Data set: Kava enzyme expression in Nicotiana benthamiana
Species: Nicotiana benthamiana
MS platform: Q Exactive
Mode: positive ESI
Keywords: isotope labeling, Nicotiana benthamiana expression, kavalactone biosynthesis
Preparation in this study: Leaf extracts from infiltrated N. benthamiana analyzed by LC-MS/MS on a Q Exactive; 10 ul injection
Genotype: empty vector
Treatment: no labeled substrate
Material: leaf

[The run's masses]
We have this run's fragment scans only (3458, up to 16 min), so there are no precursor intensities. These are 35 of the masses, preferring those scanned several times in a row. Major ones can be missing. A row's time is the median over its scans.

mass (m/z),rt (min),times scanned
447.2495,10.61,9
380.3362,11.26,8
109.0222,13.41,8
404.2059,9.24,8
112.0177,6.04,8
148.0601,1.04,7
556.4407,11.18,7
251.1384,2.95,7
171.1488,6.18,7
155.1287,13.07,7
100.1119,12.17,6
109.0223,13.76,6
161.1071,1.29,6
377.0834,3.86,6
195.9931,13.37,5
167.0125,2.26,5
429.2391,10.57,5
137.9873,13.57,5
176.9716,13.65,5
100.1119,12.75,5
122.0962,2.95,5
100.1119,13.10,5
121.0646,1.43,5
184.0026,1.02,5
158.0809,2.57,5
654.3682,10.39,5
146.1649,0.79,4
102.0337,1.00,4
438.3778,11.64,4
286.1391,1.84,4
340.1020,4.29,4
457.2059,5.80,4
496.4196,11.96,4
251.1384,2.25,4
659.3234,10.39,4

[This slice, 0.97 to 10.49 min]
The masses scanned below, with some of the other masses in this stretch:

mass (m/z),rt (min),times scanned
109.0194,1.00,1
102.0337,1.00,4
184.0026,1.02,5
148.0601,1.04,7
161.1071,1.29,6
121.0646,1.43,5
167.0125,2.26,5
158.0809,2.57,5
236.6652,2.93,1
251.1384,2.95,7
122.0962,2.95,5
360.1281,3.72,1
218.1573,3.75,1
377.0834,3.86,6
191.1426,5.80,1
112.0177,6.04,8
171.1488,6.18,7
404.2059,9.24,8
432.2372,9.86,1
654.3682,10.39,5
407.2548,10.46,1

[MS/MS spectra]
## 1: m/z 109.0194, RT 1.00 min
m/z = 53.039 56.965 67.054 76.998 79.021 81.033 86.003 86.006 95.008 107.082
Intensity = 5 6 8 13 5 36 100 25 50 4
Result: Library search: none. Formula: undetermined.

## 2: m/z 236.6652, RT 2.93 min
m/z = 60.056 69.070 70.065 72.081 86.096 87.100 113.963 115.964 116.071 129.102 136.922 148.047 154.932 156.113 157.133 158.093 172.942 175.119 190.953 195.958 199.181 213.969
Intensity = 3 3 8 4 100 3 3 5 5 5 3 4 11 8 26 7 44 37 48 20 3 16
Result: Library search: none. Formula: undetermined.

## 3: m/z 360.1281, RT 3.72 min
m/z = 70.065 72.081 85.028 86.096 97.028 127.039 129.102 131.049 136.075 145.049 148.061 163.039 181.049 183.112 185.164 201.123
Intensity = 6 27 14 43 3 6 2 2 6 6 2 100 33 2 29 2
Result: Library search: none. Tentative formulas, best first: C15H22NO9+ 0.85. If C15H22NO9+: fragments: 181.049 C9H9O4+, 163.039 C9H7O3+, 145.049 C6H9O4+, 127.039 C6H7O3+, 85.028 C4H5O2+.

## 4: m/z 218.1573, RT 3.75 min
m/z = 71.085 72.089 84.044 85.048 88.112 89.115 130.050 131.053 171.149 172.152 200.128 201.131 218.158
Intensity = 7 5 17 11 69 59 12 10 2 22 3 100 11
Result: Ion formula C10H21N2O3+; adduct and structure open. What was isolated is the M+1 isotope of that ion.

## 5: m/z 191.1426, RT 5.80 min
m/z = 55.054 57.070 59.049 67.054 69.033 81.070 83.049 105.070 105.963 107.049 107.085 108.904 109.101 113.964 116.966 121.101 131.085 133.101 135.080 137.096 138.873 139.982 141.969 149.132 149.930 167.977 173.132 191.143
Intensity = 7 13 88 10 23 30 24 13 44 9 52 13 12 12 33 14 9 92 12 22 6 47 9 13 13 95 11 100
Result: Ion formula C13H19O+; adduct and structure open. Estimated probability 0.92.
Fragment ions: 191.143 C13H19O+ precursor; 173.132 C13H17+ loss of H2O; 149.132 C11H17+ loss of C2H2O; 137.096 C9H13O+ loss of C4H6; 135.080 C9H11O+ loss of C4H8; 133.101 C10H13+ loss of C3H6O; 131.085 C10H11+ loss of C3H8O; 121.101 C9H13+ loss of C4H6O; 109.101 C8H13+ loss of C5H6O; 107.085 C8H11+ loss of C5H8O; 107.049 C7H7O+ loss of C6H12; 105.070 C8H9+ loss of C5H10O; 83.049 C5H7O+ loss of C8H12; 81.070 C6H9+ loss of C7H10O; 69.033 C4H5O+ loss of C9H14; 67.054 C5H7+ loss of C8H12O; 59.049 C3H7O+ loss of C10H12; 57.070 C4H9+ loss of C9H10O; 55.054 C4H7+ loss of C9H12O
Structure candidates for C13H18O [M+H]+, most likely first: 4-(2,6,6-trimethylcyclohex-2-en-1-ylidene)but-3-en-2-one, CC(=O)C=C=C1C(C)=CCCC1(C)C: 0.11; 4-(6,6-dimethyl-2-bicyclo[3.1.1]hept-2-enyl)but-3-en-2-one, CC(=O)C=CC1=CCC2CC1C2(C)C: 0.07; something else: 0.82

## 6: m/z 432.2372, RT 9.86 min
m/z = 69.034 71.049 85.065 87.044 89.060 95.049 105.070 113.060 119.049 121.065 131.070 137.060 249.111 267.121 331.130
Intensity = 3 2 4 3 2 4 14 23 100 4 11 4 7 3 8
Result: Ion C24H34NO6+, likely [M+NH4]+ of C24H30O6; structure open. Estimated probability 0.77.
Fragment ions: 249.111 C14H17O4+ loss of C10H17NO2; 131.070 C6H11O3+; 119.049 C8H7O+; 113.060 C6H9O2+; 105.070 C8H9+; 95.049 C6H7O+

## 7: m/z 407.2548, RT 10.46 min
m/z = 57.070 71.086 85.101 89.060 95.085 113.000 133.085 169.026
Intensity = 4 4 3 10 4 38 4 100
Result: Ion C20H40O6P+, likely [M+H]+ of C20H39O6P; structure open. Estimated probability 0.80.
Fragment ions: 169.026 C4H10O5P+; 133.085 C6H13O3+; 113.000 CH6O4P+; 89.060 C4H9O2+
Structure candidates, most likely first: CCCCCCCCCCCCCCCC(=O)OCC1COP(=O)(OC)O1 as [M+H]+ (in silico): 0.16; CCCCCCCCCCCCCCCC(=O)OCC(O)COP(=O)(O)OC as [M+H-H2O]+: 0.09; something else: 0.75

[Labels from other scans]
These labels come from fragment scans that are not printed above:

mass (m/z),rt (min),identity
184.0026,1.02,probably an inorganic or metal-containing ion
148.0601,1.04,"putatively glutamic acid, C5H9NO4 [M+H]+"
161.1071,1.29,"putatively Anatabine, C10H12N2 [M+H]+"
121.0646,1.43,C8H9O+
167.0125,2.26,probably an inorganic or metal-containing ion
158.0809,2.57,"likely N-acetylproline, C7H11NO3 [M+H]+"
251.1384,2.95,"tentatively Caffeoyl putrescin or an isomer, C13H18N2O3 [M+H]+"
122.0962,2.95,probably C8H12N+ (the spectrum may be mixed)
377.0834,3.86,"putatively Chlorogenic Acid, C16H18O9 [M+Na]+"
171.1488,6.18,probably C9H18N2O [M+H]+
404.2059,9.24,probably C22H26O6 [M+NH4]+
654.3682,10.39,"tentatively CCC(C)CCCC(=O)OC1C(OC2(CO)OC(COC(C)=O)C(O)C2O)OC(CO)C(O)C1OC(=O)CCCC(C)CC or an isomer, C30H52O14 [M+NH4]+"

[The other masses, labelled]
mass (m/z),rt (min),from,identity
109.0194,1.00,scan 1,unassigned
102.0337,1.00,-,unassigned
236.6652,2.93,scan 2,unassigned
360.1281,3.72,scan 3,unassigned
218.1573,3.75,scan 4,perhaps an isotope peak of C10H21N2O3+
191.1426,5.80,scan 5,C13H19O+
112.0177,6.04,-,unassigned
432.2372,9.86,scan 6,probably C24H30O6 [M+NH4]+
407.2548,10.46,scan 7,probably C20H39O6P [M+H]+